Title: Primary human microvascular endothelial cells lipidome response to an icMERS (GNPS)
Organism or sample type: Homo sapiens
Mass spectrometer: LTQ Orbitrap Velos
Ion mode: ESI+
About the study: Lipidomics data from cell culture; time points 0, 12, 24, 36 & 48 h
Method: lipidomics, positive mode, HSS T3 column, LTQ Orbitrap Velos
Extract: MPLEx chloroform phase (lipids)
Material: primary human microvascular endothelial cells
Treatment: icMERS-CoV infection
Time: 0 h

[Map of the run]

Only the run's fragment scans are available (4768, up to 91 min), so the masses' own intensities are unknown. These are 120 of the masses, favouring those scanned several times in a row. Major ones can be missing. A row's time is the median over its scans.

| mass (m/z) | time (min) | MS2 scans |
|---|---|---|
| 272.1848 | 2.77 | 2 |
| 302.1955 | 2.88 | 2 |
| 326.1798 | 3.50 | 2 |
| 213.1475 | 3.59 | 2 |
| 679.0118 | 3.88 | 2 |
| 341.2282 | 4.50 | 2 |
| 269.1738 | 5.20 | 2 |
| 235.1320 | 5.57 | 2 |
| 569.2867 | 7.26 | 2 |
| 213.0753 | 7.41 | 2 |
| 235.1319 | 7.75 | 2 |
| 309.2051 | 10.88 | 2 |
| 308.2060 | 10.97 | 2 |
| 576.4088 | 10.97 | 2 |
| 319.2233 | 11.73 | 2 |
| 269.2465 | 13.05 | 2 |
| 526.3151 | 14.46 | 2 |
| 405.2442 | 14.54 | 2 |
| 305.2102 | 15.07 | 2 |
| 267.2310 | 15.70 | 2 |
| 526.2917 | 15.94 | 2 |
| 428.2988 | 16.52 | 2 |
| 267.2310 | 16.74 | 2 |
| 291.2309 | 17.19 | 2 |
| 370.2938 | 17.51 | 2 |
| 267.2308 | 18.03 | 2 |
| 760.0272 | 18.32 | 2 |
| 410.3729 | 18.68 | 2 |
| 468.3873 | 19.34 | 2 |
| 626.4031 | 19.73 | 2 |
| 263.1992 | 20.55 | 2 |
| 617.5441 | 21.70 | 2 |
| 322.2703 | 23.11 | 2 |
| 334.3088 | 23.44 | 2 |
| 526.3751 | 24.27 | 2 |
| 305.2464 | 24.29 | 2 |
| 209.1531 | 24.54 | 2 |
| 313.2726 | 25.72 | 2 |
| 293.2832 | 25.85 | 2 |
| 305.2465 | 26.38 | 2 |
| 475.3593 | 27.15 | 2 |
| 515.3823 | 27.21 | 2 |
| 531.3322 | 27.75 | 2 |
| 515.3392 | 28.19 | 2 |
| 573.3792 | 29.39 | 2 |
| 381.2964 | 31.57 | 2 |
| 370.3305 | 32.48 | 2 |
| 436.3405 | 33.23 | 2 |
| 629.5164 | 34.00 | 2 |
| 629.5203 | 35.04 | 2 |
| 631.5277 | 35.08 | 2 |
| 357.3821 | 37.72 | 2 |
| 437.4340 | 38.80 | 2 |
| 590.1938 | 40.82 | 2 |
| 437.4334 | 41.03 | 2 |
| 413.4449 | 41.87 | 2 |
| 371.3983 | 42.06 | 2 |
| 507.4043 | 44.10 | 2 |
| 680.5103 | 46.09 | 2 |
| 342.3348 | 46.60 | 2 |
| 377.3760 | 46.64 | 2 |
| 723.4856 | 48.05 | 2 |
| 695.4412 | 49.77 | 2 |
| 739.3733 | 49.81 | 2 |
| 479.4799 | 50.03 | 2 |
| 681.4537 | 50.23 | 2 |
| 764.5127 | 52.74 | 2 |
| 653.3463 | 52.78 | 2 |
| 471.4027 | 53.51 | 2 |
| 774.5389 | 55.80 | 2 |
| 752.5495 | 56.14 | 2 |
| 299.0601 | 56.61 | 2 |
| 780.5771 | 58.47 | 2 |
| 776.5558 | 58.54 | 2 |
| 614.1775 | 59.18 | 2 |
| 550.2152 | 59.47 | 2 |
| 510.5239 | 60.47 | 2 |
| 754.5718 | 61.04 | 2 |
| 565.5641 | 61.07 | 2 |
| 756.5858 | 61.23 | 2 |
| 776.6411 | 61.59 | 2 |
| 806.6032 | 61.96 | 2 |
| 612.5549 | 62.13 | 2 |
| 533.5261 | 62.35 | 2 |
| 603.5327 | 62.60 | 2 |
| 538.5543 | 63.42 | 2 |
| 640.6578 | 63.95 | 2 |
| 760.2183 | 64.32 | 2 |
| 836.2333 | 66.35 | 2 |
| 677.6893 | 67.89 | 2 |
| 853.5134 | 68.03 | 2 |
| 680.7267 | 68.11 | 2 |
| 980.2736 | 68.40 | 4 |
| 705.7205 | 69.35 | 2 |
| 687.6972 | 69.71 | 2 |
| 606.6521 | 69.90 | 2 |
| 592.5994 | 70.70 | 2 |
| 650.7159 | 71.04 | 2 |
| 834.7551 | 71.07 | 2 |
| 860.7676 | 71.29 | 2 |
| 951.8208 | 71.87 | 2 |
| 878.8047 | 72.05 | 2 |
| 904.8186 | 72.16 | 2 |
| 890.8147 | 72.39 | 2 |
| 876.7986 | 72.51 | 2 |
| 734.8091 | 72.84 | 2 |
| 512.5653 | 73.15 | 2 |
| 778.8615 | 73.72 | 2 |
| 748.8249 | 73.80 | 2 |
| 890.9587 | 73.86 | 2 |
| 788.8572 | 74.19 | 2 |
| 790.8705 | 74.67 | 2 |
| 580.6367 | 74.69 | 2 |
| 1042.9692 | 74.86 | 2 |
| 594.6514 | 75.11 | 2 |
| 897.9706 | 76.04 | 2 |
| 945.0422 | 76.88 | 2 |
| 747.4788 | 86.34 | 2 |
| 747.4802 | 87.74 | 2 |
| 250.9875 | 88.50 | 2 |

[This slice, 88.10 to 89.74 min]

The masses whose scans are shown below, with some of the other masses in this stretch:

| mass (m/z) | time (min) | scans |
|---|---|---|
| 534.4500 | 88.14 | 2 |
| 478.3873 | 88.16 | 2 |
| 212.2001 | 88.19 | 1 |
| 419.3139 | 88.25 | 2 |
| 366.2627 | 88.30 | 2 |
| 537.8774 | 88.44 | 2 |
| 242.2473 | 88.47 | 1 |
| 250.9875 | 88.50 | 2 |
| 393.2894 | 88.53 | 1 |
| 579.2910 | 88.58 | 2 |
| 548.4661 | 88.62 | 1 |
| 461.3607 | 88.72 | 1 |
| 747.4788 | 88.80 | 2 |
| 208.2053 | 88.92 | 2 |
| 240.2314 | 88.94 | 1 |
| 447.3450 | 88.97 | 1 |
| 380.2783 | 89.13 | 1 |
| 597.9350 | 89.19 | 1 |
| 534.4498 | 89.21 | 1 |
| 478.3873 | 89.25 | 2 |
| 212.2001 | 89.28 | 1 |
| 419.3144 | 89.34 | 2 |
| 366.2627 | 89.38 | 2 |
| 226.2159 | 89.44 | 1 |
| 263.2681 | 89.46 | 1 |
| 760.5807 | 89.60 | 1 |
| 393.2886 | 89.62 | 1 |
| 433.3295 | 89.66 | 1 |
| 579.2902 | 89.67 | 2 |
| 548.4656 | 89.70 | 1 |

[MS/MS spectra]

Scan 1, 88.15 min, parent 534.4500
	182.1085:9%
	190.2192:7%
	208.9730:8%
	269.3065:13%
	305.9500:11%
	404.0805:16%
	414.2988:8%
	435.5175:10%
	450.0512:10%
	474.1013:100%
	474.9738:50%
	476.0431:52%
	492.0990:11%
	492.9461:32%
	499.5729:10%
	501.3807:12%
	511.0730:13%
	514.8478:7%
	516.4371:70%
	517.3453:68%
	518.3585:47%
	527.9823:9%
Ion formula probably C33H60NO4+.

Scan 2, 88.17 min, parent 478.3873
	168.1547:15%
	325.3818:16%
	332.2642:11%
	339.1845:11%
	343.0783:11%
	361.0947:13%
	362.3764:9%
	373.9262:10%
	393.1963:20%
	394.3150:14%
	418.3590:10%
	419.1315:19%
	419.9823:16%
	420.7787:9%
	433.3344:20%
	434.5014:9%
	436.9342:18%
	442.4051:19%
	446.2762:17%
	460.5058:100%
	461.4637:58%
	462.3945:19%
Ion formula probably C29H52NO4+.

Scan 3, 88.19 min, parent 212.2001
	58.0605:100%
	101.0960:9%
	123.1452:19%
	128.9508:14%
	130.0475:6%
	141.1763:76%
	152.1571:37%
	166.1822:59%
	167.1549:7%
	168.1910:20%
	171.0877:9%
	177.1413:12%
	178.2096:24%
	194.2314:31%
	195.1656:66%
Ion formula probably C13H26NO+. This scan alone may not settle the call.

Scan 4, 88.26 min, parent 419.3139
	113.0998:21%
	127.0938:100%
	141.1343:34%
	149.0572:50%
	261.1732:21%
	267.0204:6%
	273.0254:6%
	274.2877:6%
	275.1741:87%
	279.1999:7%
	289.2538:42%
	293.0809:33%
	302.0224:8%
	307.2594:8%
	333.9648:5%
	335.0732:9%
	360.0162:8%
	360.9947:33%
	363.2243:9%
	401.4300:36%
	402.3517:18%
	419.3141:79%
Ion formula probably C26H43O4+. This scan alone may not settle the call. Much of the strong signal is not assigned to this ion.

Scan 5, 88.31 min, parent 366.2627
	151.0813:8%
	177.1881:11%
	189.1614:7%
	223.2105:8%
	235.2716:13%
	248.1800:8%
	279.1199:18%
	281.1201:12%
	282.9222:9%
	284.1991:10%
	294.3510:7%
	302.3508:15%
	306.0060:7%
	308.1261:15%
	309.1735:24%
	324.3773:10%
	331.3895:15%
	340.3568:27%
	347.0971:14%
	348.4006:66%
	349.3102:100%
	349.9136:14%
Ion formula probably C21H36NO4+. This scan alone may not settle the call.

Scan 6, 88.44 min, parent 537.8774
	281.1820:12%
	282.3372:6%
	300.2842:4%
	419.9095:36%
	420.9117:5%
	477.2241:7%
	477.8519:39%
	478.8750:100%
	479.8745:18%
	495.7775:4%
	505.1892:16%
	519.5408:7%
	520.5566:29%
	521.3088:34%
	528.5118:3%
Likely inorganic or metal-containing ion.

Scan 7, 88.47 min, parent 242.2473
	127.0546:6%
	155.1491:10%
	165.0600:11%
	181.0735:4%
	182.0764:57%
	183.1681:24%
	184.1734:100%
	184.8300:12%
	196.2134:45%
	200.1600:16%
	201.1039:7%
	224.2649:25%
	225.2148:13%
Ion formula probably C15H32NO+. This scan alone may not settle the call. Much of the strong signal is not assigned to this ion.

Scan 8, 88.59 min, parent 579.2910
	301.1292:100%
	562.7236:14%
Ion formula probably C32H44NaO8+. This scan alone may not settle the call.

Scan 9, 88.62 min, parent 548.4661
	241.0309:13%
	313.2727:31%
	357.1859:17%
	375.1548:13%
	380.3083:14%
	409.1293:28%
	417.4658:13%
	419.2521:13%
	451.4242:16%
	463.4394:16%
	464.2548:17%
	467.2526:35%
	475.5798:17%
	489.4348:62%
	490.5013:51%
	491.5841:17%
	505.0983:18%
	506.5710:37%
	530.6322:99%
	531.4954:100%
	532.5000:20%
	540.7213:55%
Ion formula probably C34H62NO4+. This scan alone may not settle the call.

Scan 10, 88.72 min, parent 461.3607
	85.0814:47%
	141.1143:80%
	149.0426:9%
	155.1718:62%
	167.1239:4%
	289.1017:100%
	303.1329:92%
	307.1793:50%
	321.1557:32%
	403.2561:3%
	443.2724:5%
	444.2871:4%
Ion formula probably C29H49O4+. This ion alone may not settle the call. Much of the strong signal is not assigned to this ion.

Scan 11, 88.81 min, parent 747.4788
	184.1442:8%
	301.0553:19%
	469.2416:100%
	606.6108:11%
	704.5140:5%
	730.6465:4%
Ion formula probably C44H68NaO8+. This scan alone may not settle the call. Much of the strong signal is not assigned to this ion.

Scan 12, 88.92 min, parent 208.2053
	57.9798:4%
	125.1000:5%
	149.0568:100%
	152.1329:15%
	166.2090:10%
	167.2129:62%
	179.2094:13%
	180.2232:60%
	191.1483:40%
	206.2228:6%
Ion formula probably C14H26N+. Much of the strong signal is not assigned to this ion.

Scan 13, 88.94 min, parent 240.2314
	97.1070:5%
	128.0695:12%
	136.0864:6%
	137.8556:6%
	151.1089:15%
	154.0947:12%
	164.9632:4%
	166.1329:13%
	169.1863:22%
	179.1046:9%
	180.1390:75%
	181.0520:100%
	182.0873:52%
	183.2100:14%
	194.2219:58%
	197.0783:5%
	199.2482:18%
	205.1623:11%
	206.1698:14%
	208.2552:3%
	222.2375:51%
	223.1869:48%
No formula scored well. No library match.

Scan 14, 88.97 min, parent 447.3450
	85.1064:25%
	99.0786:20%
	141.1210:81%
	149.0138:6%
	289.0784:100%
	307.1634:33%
Ion formula probably C28H47O4+. Much of the strong signal is not assigned to this ion.

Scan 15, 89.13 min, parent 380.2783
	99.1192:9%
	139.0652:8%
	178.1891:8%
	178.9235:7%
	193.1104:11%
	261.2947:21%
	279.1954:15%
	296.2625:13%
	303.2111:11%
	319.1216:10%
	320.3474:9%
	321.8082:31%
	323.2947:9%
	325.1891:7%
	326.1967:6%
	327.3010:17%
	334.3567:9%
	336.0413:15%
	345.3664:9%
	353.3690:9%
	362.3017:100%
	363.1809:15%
Ion formula probably C22H38NO4+.

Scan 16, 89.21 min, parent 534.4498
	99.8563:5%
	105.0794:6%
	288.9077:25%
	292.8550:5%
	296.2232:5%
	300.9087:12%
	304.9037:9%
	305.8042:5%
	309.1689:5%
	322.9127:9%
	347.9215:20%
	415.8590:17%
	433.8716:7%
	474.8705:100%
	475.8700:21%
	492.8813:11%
Ion formula probably C33H60NO4+. This scan alone may not settle the call.

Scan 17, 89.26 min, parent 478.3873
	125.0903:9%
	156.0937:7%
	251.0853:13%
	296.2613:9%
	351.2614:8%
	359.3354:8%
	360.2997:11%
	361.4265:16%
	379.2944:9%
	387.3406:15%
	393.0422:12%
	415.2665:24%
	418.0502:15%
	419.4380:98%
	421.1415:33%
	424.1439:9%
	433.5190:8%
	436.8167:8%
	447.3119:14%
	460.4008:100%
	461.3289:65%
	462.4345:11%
Ion formula probably C29H52NO4+. Much of the strong signal is not assigned to this ion.

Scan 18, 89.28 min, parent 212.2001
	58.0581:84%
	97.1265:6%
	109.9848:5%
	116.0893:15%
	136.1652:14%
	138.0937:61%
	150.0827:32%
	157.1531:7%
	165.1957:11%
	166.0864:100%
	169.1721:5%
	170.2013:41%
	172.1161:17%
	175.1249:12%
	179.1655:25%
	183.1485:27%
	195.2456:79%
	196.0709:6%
Likely formula C13H25NO ([M+H]+, ion C13H26NO+).

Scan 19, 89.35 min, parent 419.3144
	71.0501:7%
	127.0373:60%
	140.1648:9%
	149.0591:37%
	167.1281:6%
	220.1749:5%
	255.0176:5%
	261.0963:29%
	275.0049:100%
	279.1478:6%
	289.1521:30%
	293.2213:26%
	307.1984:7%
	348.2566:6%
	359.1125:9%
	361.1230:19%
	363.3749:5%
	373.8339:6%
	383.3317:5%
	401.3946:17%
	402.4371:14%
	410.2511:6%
Ion formula probably C26H43O4+. This scan alone may not settle the call. Much of the strong signal is not assigned to this ion.

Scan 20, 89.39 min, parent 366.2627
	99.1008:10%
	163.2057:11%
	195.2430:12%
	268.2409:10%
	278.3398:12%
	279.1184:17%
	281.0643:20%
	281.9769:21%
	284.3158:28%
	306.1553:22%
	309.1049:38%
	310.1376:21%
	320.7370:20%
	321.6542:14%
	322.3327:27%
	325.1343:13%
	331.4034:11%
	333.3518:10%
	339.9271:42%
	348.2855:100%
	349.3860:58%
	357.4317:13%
Ion formula probably C21H36NO4+. Much of the strong signal is not assigned to this ion.

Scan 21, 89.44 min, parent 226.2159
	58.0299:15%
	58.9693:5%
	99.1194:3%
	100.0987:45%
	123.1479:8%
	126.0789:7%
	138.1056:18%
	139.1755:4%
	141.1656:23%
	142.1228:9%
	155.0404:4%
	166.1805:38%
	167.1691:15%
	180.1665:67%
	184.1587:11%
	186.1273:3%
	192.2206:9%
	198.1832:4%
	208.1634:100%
Ion formula probably C14H28NO+. This scan alone may not settle the call. Much of the strong signal is not assigned to this ion.

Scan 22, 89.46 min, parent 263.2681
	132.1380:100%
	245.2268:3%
Ion formula probably C14H35N2O2+.
Peak assignments: 132.1380 C7H18NO+ (loss of C7H17NO)

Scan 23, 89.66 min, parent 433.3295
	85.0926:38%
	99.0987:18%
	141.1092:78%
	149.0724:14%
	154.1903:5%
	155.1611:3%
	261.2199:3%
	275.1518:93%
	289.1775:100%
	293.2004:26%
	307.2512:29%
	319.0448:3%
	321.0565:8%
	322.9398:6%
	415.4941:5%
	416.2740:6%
Ion formula probably C27H45O4+. Much of the strong signal is not assigned to this ion.

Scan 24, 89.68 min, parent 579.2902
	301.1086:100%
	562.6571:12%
The ion is C32H44NaO8+. This scan alone may not settle the call.

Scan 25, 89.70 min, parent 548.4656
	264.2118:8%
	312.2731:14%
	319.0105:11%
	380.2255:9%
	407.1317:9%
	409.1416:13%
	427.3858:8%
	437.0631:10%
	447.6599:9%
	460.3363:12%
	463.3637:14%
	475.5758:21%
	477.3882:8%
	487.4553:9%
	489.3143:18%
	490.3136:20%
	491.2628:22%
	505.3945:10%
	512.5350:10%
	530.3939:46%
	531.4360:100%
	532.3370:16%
Ion formula probably C34H62NO4+.

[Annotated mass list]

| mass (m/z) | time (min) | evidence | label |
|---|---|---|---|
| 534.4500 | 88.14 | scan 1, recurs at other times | tentatively C33H60NO4+ (perhaps background, or a peak's tail) |
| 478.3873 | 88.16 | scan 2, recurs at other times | tentatively C29H52NO4+ (perhaps background, or a peak's tail) |
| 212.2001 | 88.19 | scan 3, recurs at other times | tentatively C13H26NO+ (perhaps background, or a peak's tail) |
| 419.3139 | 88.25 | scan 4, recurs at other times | tentatively C26H43O4+ (the spectrum may be mixed) (perhaps background, or a peak's tail) |
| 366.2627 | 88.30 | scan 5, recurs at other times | tentatively C21H36NO4+ (perhaps background, or a peak's tail) |
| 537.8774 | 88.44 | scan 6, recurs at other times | probably an inorganic or metal-containing ion (perhaps background, or a peak's tail) |
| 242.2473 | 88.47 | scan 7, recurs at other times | tentatively C15H32NO+ (the spectrum may be mixed) (perhaps background, or a peak's tail) |
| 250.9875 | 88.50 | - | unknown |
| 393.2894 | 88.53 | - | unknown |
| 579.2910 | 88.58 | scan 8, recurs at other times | tentatively C32H44NaO8+ (perhaps background, or a peak's tail) |
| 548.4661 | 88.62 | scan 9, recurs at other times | tentatively C34H62NO4+ (perhaps background, or a peak's tail) |
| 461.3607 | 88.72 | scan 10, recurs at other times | tentatively C29H49O4+ (the spectrum may be mixed) (perhaps background, or a peak's tail) |
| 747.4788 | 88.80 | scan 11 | tentatively C44H68NaO8+ (the spectrum may be mixed) |
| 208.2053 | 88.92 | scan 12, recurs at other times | tentatively C14H26N+ (the spectrum may be mixed) (perhaps background, or a peak's tail) |
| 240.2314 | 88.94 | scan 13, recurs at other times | unknown (perhaps background, or a peak's tail) |
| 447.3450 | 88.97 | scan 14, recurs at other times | tentatively C28H47O4+ (the spectrum may be mixed) (perhaps background, or a peak's tail) |
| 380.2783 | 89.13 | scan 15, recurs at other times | tentatively C22H38NO4+ (perhaps background, or a peak's tail) |
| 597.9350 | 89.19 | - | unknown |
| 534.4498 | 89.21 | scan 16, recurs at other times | tentatively C33H60NO4+ (perhaps background, or a peak's tail) |
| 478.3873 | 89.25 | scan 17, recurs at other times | tentatively C29H52NO4+ (the spectrum may be mixed) (perhaps background, or a peak's tail) |
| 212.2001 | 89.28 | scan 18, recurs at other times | probably C13H25NO [M+H]+ (perhaps background, or a peak's tail) |
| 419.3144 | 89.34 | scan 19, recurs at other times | tentatively C26H43O4+ (the spectrum may be mixed) (perhaps background, or a peak's tail) |
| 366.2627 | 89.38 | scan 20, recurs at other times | tentatively C21H36NO4+ (the spectrum may be mixed) (perhaps background, or a peak's tail) |
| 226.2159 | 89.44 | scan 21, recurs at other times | tentatively C14H28NO+ (the spectrum may be mixed) (perhaps background, or a peak's tail) |
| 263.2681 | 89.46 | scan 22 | tentatively C14H35N2O2+ |
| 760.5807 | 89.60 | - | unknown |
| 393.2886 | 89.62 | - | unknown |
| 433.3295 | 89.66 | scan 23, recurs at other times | tentatively C27H45O4+ (the spectrum may be mixed) (perhaps background, or a peak's tail) |
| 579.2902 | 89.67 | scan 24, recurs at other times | probably C32H44NaO8+ (perhaps background, or a peak's tail) |
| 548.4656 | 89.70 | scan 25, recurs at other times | tentatively C34H62NO4+ (perhaps background, or a peak's tail) |